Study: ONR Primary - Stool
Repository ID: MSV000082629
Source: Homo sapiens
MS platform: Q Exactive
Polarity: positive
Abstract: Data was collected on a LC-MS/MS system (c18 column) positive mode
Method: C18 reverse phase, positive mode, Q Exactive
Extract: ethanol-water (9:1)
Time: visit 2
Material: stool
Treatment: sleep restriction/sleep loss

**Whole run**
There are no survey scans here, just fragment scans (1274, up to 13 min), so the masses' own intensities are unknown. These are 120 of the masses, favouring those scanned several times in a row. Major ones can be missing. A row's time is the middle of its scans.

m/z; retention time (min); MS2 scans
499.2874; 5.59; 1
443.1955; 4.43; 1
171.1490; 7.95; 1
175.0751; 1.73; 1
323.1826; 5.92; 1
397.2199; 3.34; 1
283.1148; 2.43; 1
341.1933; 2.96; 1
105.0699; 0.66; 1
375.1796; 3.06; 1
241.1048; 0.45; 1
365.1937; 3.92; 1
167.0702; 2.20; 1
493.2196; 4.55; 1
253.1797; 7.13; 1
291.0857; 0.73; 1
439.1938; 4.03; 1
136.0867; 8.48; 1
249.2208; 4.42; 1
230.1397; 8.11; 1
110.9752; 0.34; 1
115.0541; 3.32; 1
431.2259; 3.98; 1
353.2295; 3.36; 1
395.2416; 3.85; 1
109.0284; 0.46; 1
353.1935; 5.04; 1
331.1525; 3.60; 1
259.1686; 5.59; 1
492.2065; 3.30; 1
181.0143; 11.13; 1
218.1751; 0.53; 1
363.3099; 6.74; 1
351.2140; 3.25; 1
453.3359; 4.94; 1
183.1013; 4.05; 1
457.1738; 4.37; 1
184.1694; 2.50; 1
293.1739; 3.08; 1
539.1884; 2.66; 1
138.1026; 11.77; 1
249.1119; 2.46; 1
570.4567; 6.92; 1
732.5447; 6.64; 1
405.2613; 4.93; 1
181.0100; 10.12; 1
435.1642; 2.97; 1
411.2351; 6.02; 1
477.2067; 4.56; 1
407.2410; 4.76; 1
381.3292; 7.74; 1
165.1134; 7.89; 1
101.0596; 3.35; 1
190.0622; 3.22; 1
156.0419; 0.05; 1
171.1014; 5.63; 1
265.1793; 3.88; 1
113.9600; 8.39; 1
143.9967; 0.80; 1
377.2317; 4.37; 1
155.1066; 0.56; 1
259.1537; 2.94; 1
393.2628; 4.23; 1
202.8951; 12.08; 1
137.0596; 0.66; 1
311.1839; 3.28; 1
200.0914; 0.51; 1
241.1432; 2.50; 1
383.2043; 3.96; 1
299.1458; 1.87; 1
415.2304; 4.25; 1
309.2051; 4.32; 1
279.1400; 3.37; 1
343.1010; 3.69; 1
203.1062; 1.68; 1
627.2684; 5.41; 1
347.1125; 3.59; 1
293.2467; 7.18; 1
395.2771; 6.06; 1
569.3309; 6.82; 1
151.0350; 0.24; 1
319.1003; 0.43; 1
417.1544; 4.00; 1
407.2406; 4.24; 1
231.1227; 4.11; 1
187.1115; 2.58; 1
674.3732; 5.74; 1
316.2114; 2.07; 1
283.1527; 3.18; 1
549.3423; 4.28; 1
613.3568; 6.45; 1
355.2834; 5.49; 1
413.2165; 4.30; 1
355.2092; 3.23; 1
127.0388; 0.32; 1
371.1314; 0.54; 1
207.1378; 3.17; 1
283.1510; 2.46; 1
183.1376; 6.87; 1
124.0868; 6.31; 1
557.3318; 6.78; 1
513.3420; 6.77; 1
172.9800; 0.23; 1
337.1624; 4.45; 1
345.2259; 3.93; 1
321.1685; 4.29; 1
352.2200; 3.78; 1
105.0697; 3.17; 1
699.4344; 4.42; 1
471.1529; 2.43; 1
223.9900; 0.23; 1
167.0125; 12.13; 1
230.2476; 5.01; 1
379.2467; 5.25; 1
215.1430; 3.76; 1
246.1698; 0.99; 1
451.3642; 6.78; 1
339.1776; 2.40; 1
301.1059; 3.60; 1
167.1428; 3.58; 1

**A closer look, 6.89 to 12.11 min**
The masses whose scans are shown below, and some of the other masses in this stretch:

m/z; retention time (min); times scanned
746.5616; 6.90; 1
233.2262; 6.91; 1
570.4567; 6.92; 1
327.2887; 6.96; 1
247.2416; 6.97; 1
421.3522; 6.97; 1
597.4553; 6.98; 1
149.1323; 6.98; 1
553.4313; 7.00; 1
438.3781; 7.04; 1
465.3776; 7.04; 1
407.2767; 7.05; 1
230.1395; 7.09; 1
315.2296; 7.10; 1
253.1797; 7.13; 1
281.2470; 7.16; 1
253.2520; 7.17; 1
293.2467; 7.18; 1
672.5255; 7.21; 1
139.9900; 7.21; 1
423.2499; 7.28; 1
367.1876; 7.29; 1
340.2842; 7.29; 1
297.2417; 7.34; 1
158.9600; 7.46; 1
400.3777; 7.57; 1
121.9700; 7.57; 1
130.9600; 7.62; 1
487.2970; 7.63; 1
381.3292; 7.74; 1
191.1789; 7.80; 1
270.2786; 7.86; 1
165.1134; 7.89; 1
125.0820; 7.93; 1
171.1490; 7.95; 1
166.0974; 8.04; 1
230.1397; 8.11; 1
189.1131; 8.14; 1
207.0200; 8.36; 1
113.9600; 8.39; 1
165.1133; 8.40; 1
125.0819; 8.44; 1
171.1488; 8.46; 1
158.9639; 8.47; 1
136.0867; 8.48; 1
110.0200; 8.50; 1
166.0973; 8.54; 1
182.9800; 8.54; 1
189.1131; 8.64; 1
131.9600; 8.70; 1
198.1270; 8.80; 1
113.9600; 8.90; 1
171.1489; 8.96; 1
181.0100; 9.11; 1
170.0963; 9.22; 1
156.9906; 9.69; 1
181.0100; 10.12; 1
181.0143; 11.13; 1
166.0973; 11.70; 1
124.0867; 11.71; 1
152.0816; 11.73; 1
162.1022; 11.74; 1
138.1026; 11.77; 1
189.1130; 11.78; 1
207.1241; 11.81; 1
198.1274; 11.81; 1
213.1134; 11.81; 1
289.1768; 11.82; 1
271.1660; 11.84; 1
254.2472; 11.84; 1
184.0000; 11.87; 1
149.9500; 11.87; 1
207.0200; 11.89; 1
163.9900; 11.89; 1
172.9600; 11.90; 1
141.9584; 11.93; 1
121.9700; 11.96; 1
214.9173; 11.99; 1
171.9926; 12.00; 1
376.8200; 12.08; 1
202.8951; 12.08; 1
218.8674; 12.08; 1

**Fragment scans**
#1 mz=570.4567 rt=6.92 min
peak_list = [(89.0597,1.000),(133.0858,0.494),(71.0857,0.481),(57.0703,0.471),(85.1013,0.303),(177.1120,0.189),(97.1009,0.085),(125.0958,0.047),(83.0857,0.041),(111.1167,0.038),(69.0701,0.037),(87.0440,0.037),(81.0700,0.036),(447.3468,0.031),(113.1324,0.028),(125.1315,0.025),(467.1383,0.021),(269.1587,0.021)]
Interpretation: Tentatively CCCCCCCCCCCCCOCCOCCOCCOCCOCCOCCOCCOCCO or a related isomer (C29H60O9, [M+NH4]+). Confidence 0.54. Class: Organooxygen compounds.
Peaks:
- m/z 57.0703 C4H9+
- m/z 71.0857 C5H11+
- m/z 83.0857 C6H11+
- m/z 85.1013 C6H13+
- m/z 89.0597 C4H9O2+
- m/z 97.1009 C7H13+
- m/z 125.0958 C8H13O+
- m/z 133.0858 C6H13O3+
- m/z 177.1120 C8H17O4+

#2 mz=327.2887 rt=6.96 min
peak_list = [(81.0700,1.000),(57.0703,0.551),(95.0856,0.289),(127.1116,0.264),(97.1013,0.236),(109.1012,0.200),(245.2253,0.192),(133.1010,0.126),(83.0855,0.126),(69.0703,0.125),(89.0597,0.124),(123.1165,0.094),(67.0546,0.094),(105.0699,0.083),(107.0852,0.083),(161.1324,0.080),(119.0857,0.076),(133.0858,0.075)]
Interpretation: Composition C20H39O3+; not identified further. Confidence 0.99.
Peaks:
- m/z 57.0703 C4H9+
- m/z 67.0546 C5H7+
- m/z 69.0703 C5H9+
- m/z 81.0700 C6H9+
- m/z 83.0855 C6H11+
- m/z 95.0856 C7H11+
- m/z 97.1013 C7H13+
- m/z 105.0699 C8H9+
- m/z 107.0852 C8H11+
- m/z 109.1012 C8H13+
- m/z 119.0857 C9H11+
- m/z 123.1165 C9H15+
- m/z 127.1116 C8H15O+
- m/z 133.1010 C10H13+
- m/z 161.1324 C12H17+
- m/z 245.2253 C18H29+

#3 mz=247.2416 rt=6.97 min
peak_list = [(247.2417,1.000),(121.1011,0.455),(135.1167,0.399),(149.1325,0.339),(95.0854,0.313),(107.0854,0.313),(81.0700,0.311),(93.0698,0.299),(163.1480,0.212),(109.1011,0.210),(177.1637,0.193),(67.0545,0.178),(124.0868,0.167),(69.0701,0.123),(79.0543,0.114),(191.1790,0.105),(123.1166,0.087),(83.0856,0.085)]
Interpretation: Composition C18H31+; not identified further. Confidence 1.00.
Peaks:
- m/z 67.0545 C5H7+
- m/z 69.0701 C5H9+
- m/z 79.0543 C6H7+
- m/z 81.0700 C6H9+
- m/z 83.0856 C6H11+
- m/z 93.0698 C7H9+
- m/z 95.0854 C7H11+
- m/z 107.0854 C8H11+
- m/z 109.1011 C8H13+
- m/z 121.1011 C9H13+
- m/z 123.1166 C9H15+
- m/z 135.1167 C10H15+
- m/z 149.1325 C11H17+ (C7H14 lost)
- m/z 163.1480 C12H19+ (C6H12 lost)
- m/z 177.1637 C13H21+ (C5H10 lost)
- m/z 191.1790 C14H23+ (C4H8 lost)
- m/z 247.2417 C18H31+ (precursor)

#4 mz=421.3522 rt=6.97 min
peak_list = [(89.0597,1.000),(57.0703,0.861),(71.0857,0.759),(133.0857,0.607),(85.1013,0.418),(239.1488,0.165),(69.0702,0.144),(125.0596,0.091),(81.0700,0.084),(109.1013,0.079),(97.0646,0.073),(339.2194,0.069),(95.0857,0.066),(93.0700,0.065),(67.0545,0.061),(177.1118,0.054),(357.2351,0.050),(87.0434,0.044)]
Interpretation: Likely formula C23H48O6 ([M+H]+, ion C23H49O6+). Confidence 0.96. Class: Organooxygen compounds.
Peaks:
- m/z 57.0703 C4H9+
- m/z 67.0545 C5H7+
- m/z 69.0702 C5H9+
- m/z 71.0857 C5H11+
- m/z 81.0700 C6H9+
- m/z 85.1013 C6H13+
- m/z 87.0434 C4H7O2+
- m/z 93.0700 C7H9+
- m/z 95.0857 C7H11+
- m/z 97.0646 C6H9O+
- m/z 109.1013 C8H13+
- m/z 125.0596 C7H9O2+
- m/z 239.1488 C10H23O6+

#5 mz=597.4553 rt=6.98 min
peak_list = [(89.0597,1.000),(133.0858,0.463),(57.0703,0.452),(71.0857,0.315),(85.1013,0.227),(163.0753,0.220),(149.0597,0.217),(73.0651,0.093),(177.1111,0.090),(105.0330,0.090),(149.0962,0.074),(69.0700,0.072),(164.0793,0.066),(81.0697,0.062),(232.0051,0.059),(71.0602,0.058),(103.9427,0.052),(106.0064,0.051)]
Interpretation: Composition C31H65O10+; not identified further. Confidence 0.99. Class: Organooxygen compounds.
Peaks:
- m/z 57.0703 C4H9+
- m/z 69.0700 C5H9+
- m/z 71.0857 C5H11+
- m/z 73.0651 C4H9O+
- m/z 81.0697 C6H9+
- m/z 85.1013 C6H13+
- m/z 89.0597 C4H9O2+
- m/z 105.0330 C7H5O+
- m/z 133.0858 C6H13O3+
- m/z 149.0597 C9H9O2+
- m/z 149.0962 C10H13O+
- m/z 163.0753 C10H11O2+
- m/z 177.1111 C8H17O4+

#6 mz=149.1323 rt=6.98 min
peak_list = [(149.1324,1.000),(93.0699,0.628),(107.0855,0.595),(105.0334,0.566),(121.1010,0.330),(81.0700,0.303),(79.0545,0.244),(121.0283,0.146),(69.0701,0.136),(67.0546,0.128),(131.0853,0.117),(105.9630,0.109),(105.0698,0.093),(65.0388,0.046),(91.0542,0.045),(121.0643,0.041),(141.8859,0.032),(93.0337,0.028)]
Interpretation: Composition C11H17+; not identified further. Confidence 1.00.
Peaks:
- m/z 65.0388 C5H5+ (C6H12 lost)
- m/z 67.0546 C5H7+ (C6H10 lost)
- m/z 69.0701 C5H9+ (C6H8 lost)
- m/z 79.0545 C6H7+ (C5H10 lost)
- m/z 81.0700 C6H9+ (C5H8 lost)
- m/z 91.0542 C7H7+ (C4H10 lost)
- m/z 93.0699 C7H9+ (C4H8 lost)
- m/z 105.0698 C8H9+ (C3H8 lost)
- m/z 107.0855 C8H11+ (C3H6 lost)
- m/z 121.1010 C9H13+ (C2H4 lost)
- m/z 149.1324 C11H17+ (precursor)

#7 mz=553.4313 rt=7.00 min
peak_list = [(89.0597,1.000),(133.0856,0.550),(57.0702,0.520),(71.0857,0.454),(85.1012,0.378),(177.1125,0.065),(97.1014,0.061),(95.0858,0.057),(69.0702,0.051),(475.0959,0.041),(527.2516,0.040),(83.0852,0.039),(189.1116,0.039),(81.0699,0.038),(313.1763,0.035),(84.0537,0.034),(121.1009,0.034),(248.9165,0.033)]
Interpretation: Elutes with scan 1, and together they fit one molecule, C29H60O9, as [M+NH4]+ there and [M+H]+ here. The ion is then C29H61O9+.
Ranked candidates for C29H60O9 [M+H]+:
- CCCCCCCCCCCCCOCCOCCOCCOCCOCCOCCOCCOCCO, p=27%
- CCCCCCC(C)CCCCCOCCOCCOCCOCCOCCOCCOCCOCCO (in silico), p=3%
- not listed, p=70%
Peaks:
- m/z 57.0702 C4H9+
- m/z 69.0702 C5H9+
- m/z 71.0857 C5H11+
- m/z 85.1012 C6H13+
- m/z 89.0597 C4H9O2+
- m/z 95.0858 C7H11+
- m/z 97.1014 C7H13+
- m/z 133.0856 C6H13O3+
- m/z 177.1125 C8H17O4+

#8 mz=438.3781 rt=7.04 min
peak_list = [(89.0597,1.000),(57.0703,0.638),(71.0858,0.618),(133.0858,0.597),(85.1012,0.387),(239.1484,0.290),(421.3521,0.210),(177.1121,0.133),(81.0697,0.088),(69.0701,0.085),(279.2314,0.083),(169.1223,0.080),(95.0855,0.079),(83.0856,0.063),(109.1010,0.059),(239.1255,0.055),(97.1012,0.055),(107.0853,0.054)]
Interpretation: Comes out with scan 4, and together they fit one molecule, C23H48O6, as [M+H]+ there and [M+NH4]+ here. So this ion is probably C23H52NO6+.
Peaks:
- m/z 57.0703 C4H9+
- m/z 69.0701 C5H9+
- m/z 71.0858 C5H11+
- m/z 81.0697 C6H9+
- m/z 83.0856 C6H11+
- m/z 85.1012 C6H13+
- m/z 95.0855 C7H11+
- m/z 97.1012 C7H13+
- m/z 107.0853 C8H11+
- m/z 109.1010 C8H13+
- m/z 169.1223 C10H17O2+
- m/z 239.1484 C10H23O6+
- m/z 421.3521 C23H49O6+ (NH3 lost)

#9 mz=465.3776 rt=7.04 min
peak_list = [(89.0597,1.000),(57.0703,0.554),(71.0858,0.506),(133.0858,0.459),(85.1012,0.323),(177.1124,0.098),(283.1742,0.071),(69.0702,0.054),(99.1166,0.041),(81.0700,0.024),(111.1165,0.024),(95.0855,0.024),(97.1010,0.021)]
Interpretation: Likely formula C25H52O7 ([M+H]+, ion C25H53O7+). Confidence 0.97.
Peaks:
- m/z 57.0703 C4H9+
- m/z 69.0702 C5H9+
- m/z 71.0858 C5H11+
- m/z 85.1012 C6H13+
- m/z 99.1166 C7H15+
- m/z 283.1742 C12H27O7+

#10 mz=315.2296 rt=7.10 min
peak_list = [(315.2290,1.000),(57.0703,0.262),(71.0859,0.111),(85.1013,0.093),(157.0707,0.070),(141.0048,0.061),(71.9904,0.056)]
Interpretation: Tentatively the lipid FA 18:3 methyl ester (C19H32O2, [M+Na]+). This ion alone may not settle the call. Confidence 0.68.
Peaks:
- m/z 57.0703 C4H9+
- m/z 71.0859 C5H11+
- m/z 85.1013 C6H13+
- m/z 315.2290 C19H32NaO2+ (precursor)

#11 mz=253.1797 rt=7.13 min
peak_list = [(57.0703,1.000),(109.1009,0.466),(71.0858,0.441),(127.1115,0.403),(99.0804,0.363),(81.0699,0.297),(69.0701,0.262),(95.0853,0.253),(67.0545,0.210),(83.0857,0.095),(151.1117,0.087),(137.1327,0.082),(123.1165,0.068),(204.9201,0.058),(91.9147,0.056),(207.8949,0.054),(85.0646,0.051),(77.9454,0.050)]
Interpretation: Composition C15H25O3+; not identified further. Confidence 0.99.
Peaks:
- m/z 57.0703 C4H9+
- m/z 67.0545 C5H7+
- m/z 69.0701 C5H9+
- m/z 71.0858 C5H11+
- m/z 81.0699 C6H9+
- m/z 83.0857 C6H11+
- m/z 85.0646 C5H9O+
- m/z 95.0853 C7H11+
- m/z 99.0804 C6H11O+
- m/z 109.1009 C8H13+
- m/z 123.1165 C9H15+
- m/z 127.1115 C8H15O+
- m/z 137.1327 C10H17+
- m/z 151.1117 C10H15O+

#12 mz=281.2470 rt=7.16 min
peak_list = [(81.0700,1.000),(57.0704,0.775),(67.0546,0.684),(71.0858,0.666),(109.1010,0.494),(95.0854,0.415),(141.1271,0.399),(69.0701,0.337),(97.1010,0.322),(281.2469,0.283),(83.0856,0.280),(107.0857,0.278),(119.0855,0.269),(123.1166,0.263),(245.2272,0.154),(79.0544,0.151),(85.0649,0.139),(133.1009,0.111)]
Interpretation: Composition C18H33O2+; not identified further. Confidence 1.00. Class: Fatty Acyls.
Peaks:
- m/z 57.0704 C4H9+
- m/z 67.0546 C5H7+
- m/z 69.0701 C5H9+
- m/z 71.0858 C5H11+
- m/z 79.0544 C6H7+
- m/z 81.0700 C6H9+
- m/z 83.0856 C6H11+
- m/z 85.0649 C5H9O+
- m/z 95.0854 C7H11+
- m/z 97.1010 C7H13+
- m/z 107.0857 C8H11+
- m/z 109.1010 C8H13+
- m/z 119.0855 C9H11+
- m/z 123.1166 C9H15+
- m/z 133.1009 C10H13+
- m/z 141.1271 C9H17O+
- m/z 245.2272 C18H29+ (2 H2O lost)
- m/z 281.2469 C18H33O2+ (precursor)

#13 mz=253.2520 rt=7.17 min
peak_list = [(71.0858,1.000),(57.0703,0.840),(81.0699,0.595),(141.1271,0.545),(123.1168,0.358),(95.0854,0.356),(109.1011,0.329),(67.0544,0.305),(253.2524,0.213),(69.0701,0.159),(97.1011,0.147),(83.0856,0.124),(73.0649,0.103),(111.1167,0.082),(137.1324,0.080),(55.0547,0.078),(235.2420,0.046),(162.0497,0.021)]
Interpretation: Composition C17H33O+; not identified further. Confidence 1.00. Class: Fatty Acyls.
Peaks:
- m/z 55.0547 C4H7+
- m/z 57.0703 C4H9+
- m/z 67.0544 C5H7+
- m/z 69.0701 C5H9+
- m/z 71.0858 C5H11+
- m/z 73.0649 C4H9O+
- m/z 81.0699 C6H9+
- m/z 83.0856 C6H11+
- m/z 95.0854 C7H11+
- m/z 97.1011 C7H13+
- m/z 109.1011 C8H13+
- m/z 111.1167 C8H15+
- m/z 123.1168 C9H15+
- m/z 137.1324 C10H17+
- m/z 141.1271 C9H17O+
- m/z 235.2420 C17H31+ (H2O lost)
- m/z 253.2524 C17H33O+ (precursor)

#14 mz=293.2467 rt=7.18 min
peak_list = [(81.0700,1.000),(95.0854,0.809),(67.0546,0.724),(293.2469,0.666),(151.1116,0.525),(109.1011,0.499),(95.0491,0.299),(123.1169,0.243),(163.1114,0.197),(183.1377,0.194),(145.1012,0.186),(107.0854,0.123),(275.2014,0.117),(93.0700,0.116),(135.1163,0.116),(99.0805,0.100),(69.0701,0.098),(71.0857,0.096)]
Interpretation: Appears at about the same time as scan 10, and the two masses fit one molecule, C19H32O2, as [M+Na]+ there and [M+H]+ here. Tentatively the lipid FA 18:3 methyl ester (C19H32O2, [M+H]+). Confidence 0.81.
Peaks:
- m/z 67.0546 C5H7+
- m/z 69.0701 C5H9+
- m/z 71.0857 C5H11+
- m/z 81.0700 C6H9+
- m/z 93.0700 C7H9+
- m/z 95.0491 C6H7O+
- m/z 95.0854 C7H11+
- m/z 99.0805 C6H11O+
- m/z 107.0854 C8H11+
- m/z 109.1011 C8H13+
- m/z 123.1169 C9H15+
- m/z 135.1163 C10H15+
- m/z 145.1012 C11H13+
- m/z 151.1116 C10H15O+
- m/z 163.1114 C11H15O+
- m/z 183.1377 C11H19O2+
- m/z 293.2469 C19H33O2+ (precursor)

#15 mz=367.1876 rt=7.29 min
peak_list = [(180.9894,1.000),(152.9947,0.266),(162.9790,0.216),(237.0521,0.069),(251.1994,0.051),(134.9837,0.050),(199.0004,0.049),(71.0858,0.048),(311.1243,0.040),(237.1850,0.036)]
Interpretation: Likely formula C16H31O7P ([M+H]+, ion C16H32O7P+). Confidence 0.94. Class: Organic phosphonic acids and derivatives.
Ranked candidates for C16H31O7P [M+H]+:
- CCCCOC(=O)CC(C(=O)O)P(=O)(OCCCC)OCCCC (in silico), p=7%
- CCCCOC(=O)CC(C(=O)OCCCC)P(=O)(OCC)OCC (in silico), p=5%
- not listed, p=88%
Peaks:
- m/z 71.0858 C5H11+
- m/z 134.9837 C3H4O4P+
- m/z 152.9947 C3H6O5P+
- m/z 162.9790 C4H4O5P+
- m/z 180.9894 C4H6O6P+
- m/z 199.0004 C4H8O7P+
- m/z 237.0521 C8H14O6P+

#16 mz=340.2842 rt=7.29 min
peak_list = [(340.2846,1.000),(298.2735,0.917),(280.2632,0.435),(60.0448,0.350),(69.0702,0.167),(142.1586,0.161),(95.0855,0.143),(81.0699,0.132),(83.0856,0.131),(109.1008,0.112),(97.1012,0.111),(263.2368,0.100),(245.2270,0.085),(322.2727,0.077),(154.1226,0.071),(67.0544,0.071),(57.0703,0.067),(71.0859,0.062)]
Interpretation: Likely formula C20H37NO3 ([M+H]+, ion C20H38NO3+). Confidence 0.80. Class: Fatty Acyls.
Peaks:
- m/z 57.0703 C4H9+
- m/z 60.0448 C2H6NO+
- m/z 67.0544 C5H7+
- m/z 69.0702 C5H9+
- m/z 71.0859 C5H11+
- m/z 81.0699 C6H9+
- m/z 83.0856 C6H11+
- m/z 95.0855 C7H11+
- m/z 97.1012 C7H13+
- m/z 109.1008 C8H13+
- m/z 142.1586 C9H20N+
- m/z 154.1226 C9H16NO+
- m/z 245.2270 C18H29+
- m/z 263.2368 C18H31O+ (C2H7NO2 lost)
- m/z 280.2632 C18H34NO+ (C2H4O2 lost)
- m/z 298.2735 C18H36NO2+ (C2H2O lost)
- m/z 340.2846 C20H38NO3+ (precursor)

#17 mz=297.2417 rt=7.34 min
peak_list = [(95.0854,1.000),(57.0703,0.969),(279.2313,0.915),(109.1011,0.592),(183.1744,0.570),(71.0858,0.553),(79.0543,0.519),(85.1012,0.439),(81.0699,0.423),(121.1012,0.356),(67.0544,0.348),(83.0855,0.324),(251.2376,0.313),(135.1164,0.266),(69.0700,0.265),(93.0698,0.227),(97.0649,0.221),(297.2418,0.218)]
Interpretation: Composition C18H33O3+; not identified further. Confidence 1.00.
Peaks:
- m/z 57.0703 C4H9+
- m/z 67.0544 C5H7+
- m/z 69.0700 C5H9+
- m/z 71.0858 C5H11+
- m/z 79.0543 C6H7+
- m/z 81.0699 C6H9+
- m/z 83.0855 C6H11+
- m/z 85.1012 C6H13+
- m/z 93.0698 C7H9+
- m/z 95.0854 C7H11+
- m/z 97.0649 C6H9O+
- m/z 109.1011 C8H13+
- m/z 121.1012 C9H13+
- m/z 135.1164 C10H15+
- m/z 183.1744 C12H23O+
- m/z 251.2376 C17H31O+ (CH2O2 lost)
- m/z 279.2313 C18H31O2+ (H2O lost)
- m/z 297.2418 C18H33O3+ (precursor)

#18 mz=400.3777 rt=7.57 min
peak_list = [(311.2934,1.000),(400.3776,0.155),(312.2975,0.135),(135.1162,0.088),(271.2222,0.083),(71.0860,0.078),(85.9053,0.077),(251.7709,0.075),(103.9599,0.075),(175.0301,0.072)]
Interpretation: Tentative composition C24H50NO3+. Confidence 0.89.
Peaks:
- m/z 71.0860 C5H11+
- m/z 135.1162 C10H15+
- m/z 311.2934 C20H39O2+ (C4H11NO lost)
- m/z 400.3776 C24H50NO3+ (precursor)

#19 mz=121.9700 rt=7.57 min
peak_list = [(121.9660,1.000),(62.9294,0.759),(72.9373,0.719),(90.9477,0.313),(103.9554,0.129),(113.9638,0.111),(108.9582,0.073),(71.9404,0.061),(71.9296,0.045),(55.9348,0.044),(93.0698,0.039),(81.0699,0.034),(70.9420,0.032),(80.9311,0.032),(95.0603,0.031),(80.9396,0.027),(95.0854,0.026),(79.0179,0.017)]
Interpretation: Likely inorganic or metal-containing ion. Confidence 0.80.

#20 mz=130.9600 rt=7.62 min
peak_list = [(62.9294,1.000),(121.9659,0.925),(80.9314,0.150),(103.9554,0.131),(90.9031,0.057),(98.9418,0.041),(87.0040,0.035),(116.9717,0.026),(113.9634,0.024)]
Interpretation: Likely inorganic or metal-containing ion. Confidence 0.80.

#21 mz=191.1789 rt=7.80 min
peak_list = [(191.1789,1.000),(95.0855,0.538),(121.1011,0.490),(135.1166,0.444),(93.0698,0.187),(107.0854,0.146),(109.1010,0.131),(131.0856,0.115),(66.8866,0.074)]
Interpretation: Composition C14H23+; not identified further. Confidence 1.00.
Peaks:
- m/z 93.0698 C7H9+ (C7H14 lost)
- m/z 95.0855 C7H11+ (C7H12 lost)
- m/z 107.0854 C8H11+ (C6H12 lost)
- m/z 109.1010 C8H13+ (C6H10 lost)
- m/z 121.1011 C9H13+ (C5H10 lost)
- m/z 135.1166 C10H15+ (C4H8 lost)
- m/z 191.1789 C14H23+ (precursor)

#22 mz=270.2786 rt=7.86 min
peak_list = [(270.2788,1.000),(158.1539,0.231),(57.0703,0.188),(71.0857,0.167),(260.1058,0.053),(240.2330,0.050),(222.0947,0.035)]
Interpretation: Likely formula C17H35NO ([M+H]+, ion C17H36NO+). Confidence 0.96.
Ranked candidates for C17H35NO [M+H]+:
- N,N-bis(2-ethylhexyl)formamide, CCCCC(CC)CN(C=O)CC(CC)CCCC, p=28%
- N,N-dioctylformamide, CCCCCCCCN(C=O)CCCCCCCC, p=6%
- N-octylnonanamide, CCCCCCCCNC(=O)CCCCCCCC, p=4%
- not listed, p=62%
Peaks:
- m/z 57.0703 C4H9+
- m/z 71.0857 C5H11+
- m/z 158.1539 C9H20NO+
- m/z 240.2330 C15H30NO+ (C2H6 lost)
- m/z 270.2788 C17H36NO+ (precursor)

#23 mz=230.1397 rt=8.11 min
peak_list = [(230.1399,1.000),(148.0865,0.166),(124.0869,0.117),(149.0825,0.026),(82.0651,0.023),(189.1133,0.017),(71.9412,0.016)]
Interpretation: Composition C12H16N5+; not identified further. Confidence 1.00.
Peaks:
- m/z 82.0651 C5H8N+
- m/z 124.0869 C6H10N3+
- m/z 148.0865 C8H10N3+ (C4H6N2 lost)
- m/z 149.0825 C7H9N4+ (C5H7N lost)
- m/z 189.1133 C10H13N4+ (C2H3N lost)
- m/z 230.1399 C12H16N5+ (precursor)

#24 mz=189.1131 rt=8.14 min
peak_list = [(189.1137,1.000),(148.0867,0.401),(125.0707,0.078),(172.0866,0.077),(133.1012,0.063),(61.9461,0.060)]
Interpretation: Composition C10H13N4+; not identified further. Possibly formed in the source. Confidence 0.98.
Peaks:
- m/z 148.0867 C8H10N3+ (C2H3N lost)
- m/z 172.0866 C10H10N3+ (NH3 lost)
- m/z 189.1137 C10H13N4+ (precursor)

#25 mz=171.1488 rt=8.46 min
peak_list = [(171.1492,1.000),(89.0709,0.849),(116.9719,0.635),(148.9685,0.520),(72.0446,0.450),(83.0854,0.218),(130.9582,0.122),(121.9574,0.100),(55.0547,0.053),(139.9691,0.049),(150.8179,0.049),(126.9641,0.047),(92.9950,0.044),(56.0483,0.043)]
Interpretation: Likely formula C9H18N2O ([M+H]+, ion C9H19N2O+). Confidence 0.93.
Ranked candidates for C9H18N2O [M+H]+:
- 3-Cyclohexyl-1,1-dimethylurea, CN(C)C(=O)NC1CCCCC1, p=30%
- not listed, p=70%
Peaks:
- m/z 55.0547 C4H7+
- m/z 72.0446 C3H6NO+ (C6H13N lost)
- m/z 83.0854 C6H11+ (C3H8N2O lost)
- m/z 89.0709 C3H9N2O+ (C6H10 lost)
- m/z 171.1492 C9H19N2O+ (precursor)

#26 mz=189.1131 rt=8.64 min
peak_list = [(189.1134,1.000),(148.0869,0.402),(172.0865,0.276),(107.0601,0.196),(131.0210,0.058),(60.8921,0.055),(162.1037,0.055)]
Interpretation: Composition C10H13N4+; not identified further. Confidence 0.99.
Peaks:
- m/z 107.0601 C6H7N2+ (C4H6N2 lost)
- m/z 148.0869 C8H10N3+ (C2H3N lost)
- m/z 172.0865 C10H10N3+ (NH3 lost)
- m/z 189.1134 C10H13N4+ (precursor)

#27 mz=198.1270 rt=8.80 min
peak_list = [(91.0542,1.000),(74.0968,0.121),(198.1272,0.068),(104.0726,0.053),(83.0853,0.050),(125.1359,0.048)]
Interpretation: Composition C14H16N+; not identified further. Confidence 0.92.
Peaks:
- m/z 83.0853 C6H11+
- m/z 91.0542 C7H7+
- m/z 198.1272 C14H16N+ (precursor)

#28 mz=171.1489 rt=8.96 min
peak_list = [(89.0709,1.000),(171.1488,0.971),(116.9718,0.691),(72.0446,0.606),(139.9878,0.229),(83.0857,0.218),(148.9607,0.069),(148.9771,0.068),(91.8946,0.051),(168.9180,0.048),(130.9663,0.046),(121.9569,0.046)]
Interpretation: Likely formula C9H18N2O ([M+H]+, ion C9H19N2O+). Confidence 0.95.
Ranked candidates for C9H18N2O [M+H]+:
- 3-Cyclohexyl-1,1-dimethylurea, CN(C)C(=O)NC1CCCCC1, p=50%
- not listed, p=50%
Peaks:
- m/z 72.0446 C3H6NO+ (C6H13N lost)
- m/z 83.0857 C6H11+ (C3H8N2O lost)
- m/z 89.0709 C3H9N2O+ (C6H10 lost)
- m/z 171.1488 C9H19N2O+ (precursor)

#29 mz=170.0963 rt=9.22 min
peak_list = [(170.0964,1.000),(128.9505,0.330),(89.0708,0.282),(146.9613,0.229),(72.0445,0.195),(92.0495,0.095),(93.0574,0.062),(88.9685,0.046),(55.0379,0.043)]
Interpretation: Composition C12H12N+; not identified further. Much of the strong signal is not assigned to this ion.

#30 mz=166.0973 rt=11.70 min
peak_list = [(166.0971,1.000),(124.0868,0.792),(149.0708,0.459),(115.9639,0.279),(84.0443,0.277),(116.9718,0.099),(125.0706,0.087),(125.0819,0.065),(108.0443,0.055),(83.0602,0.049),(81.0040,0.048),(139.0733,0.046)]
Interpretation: Composition C8H12N3O+; not identified further. Confidence 1.00.
Peaks:
- m/z 83.0602 C4H7N2+ (C4H5NO lost)
- m/z 84.0443 C4H6NO+ (C4H6N2 lost)
- m/z 108.0443 C6H6NO+ (C2H6N2 lost)
- m/z 124.0868 C6H10N3+ (C2H2O lost)
- m/z 125.0706 C6H9N2O+ (C2H3N lost)
- m/z 149.0708 C8H9N2O+ (NH3 lost)
- m/z 166.0971 C8H12N3O+ (precursor)

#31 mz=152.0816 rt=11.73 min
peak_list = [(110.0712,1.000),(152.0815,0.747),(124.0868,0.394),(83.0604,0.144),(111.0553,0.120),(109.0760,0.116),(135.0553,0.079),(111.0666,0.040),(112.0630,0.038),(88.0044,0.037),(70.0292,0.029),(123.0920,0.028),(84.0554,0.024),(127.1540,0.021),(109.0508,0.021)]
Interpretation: Composition C7H10N3O+; not identified further. Confidence 1.00.
Peaks:
- m/z 83.0604 C4H7N2+ (C3H3NO lost)
- m/z 109.0760 C6H9N2+ (HNCO lost)
- m/z 110.0712 C5H8N3+ (C2H2O lost)
- m/z 111.0553 C5H7N2O+ (C2H3N lost)
- m/z 124.0868 C6H10N3+ (CO lost)
- m/z 135.0553 C7H7N2O+ (NH3 lost)
- m/z 152.0815 C7H10N3O+ (precursor)

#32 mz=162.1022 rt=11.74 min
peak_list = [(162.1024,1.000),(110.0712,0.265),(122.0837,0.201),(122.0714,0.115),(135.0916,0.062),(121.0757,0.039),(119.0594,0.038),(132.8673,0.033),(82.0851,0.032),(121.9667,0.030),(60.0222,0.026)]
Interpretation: Composition C9H12N3+; not identified further. Possibly formed in the source. Confidence 1.00.
Peaks:
- m/z 110.0712 C5H8N3+ (C4H4 lost)
- m/z 119.0594 C7H7N2+ (C2H5N lost)
- m/z 121.0757 C7H9N2+ (C2H3N lost)
- m/z 122.0714 C6H8N3+ (C3H4 lost)
- m/z 122.0837 C7H10N2+•
- m/z 135.0916 C8H11N2+ (HCN lost)
- m/z 162.1024 C9H12N3+ (precursor)

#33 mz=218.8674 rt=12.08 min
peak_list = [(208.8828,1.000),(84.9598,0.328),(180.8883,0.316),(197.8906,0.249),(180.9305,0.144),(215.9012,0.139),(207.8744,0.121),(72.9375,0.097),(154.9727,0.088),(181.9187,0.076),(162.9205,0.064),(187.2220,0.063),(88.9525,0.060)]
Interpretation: Likely inorganic or metal-containing ion. Confidence 0.80.

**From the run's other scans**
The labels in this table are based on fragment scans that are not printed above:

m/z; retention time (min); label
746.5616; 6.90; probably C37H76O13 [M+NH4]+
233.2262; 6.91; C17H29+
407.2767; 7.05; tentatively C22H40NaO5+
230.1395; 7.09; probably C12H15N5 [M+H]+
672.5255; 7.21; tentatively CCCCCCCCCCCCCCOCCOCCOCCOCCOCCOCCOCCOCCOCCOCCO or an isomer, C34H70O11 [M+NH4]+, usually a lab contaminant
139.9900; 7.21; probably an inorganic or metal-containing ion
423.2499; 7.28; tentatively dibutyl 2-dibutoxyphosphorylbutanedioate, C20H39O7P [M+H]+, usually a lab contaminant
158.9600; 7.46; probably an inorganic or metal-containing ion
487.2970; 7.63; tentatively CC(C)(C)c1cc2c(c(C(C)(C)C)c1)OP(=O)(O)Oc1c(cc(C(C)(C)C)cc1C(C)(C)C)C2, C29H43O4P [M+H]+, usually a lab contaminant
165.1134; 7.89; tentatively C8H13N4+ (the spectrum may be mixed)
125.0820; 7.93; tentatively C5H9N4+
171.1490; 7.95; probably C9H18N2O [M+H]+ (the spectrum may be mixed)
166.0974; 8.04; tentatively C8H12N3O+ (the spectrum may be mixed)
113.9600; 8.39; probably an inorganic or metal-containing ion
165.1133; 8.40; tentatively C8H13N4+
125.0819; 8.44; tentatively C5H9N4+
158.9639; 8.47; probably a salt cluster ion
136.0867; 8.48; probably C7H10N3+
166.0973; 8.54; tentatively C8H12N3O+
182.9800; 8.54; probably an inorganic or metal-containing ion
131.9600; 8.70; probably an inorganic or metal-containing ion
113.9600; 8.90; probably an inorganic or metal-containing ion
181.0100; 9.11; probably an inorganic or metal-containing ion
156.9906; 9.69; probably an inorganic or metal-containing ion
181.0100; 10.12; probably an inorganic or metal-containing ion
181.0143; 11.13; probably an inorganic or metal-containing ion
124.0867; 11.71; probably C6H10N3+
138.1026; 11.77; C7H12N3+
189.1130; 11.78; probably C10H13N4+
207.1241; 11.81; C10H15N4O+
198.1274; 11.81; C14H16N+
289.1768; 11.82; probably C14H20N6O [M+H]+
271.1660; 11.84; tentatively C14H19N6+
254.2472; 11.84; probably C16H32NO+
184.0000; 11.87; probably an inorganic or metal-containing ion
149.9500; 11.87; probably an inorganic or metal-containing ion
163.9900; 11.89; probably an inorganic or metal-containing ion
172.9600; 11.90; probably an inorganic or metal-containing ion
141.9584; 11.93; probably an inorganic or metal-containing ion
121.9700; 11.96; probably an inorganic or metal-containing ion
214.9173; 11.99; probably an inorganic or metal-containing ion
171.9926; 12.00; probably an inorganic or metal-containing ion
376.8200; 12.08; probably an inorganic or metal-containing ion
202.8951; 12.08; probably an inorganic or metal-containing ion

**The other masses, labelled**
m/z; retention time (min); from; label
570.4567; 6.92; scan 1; tentatively CCCCCCCCCCCCCOCCOCCOCCOCCOCCOCCOCCOCCO or an isomer, C29H60O9 [M+NH4]+, usually a lab contaminant
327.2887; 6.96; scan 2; C20H39O3+
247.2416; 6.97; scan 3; C18H31+
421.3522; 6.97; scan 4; probably C23H48O6 [M+H]+
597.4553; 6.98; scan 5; C31H65O10+
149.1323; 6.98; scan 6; C11H17+
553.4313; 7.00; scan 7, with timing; probably [M+H]+ of the molecule that gives 570.4567 (tentatively CCCCCCCCCCCCCOCCOCCOCCOCCOCCOCCOCCOCCO or an isomer), usually a lab contaminant
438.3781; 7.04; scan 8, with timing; probably [M+NH4]+ of the molecule that gives 421.3522 (C23H48O6)
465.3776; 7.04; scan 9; probably C25H52O7 [M+H]+
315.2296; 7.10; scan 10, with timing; probably [M+Na]+ of the molecule that gives 293.2467 (tentatively FA 18:3 methyl ester)
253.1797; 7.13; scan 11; C15H25O3+
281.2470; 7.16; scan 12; C18H33O2+
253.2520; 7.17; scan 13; C17H33O+
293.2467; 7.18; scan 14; tentatively FA 18:3 methyl ester, C19H32O2 [M+H]+
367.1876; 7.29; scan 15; probably C16H31O7P [M+H]+
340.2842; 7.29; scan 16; probably C20H37NO3 [M+H]+
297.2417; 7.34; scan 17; C18H33O3+
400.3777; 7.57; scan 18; tentatively C24H50NO3+
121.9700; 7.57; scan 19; probably an inorganic or metal-containing ion
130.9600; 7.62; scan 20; probably an inorganic or metal-containing ion
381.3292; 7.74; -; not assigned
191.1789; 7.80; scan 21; C14H23+
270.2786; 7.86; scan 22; probably C17H35NO [M+H]+
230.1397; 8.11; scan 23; C12H16N5+
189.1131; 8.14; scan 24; C10H13N4+
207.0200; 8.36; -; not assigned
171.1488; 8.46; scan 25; probably C9H18N2O [M+H]+
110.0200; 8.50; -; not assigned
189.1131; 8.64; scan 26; C10H13N4+
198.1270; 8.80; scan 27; C14H16N+
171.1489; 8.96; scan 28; probably C9H18N2O [M+H]+
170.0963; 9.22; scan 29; probably C12H12N+ (the spectrum may be mixed)
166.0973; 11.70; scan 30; C8H12N3O+
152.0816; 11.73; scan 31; C7H10N3O+
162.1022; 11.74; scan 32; C9H12N3+
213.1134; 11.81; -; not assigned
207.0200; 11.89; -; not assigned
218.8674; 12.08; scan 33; probably an inorganic or metal-containing ion

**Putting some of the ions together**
- At 6.92 min, 2 masses probably come from one molecule, tentatively CCCCCCCCCCCCCOCCOCCOCCOCCOCCOCCOCCOCCO or an isomer (C29H60O9), usually a lab contaminant: 570.4567 [M+NH4]+ and 553.4313 [M+H]+.
- At 6.97 min, 2 masses probably come from one molecule, C23H48O6: 421.3522 [M+H]+ and 438.3781 [M+NH4]+.
- At 7.18 min, 2 masses probably come from one molecule, tentatively FA 18:3 methyl ester (C19H32O2): 293.2467 [M+H]+ and 315.2296 [M+Na]+.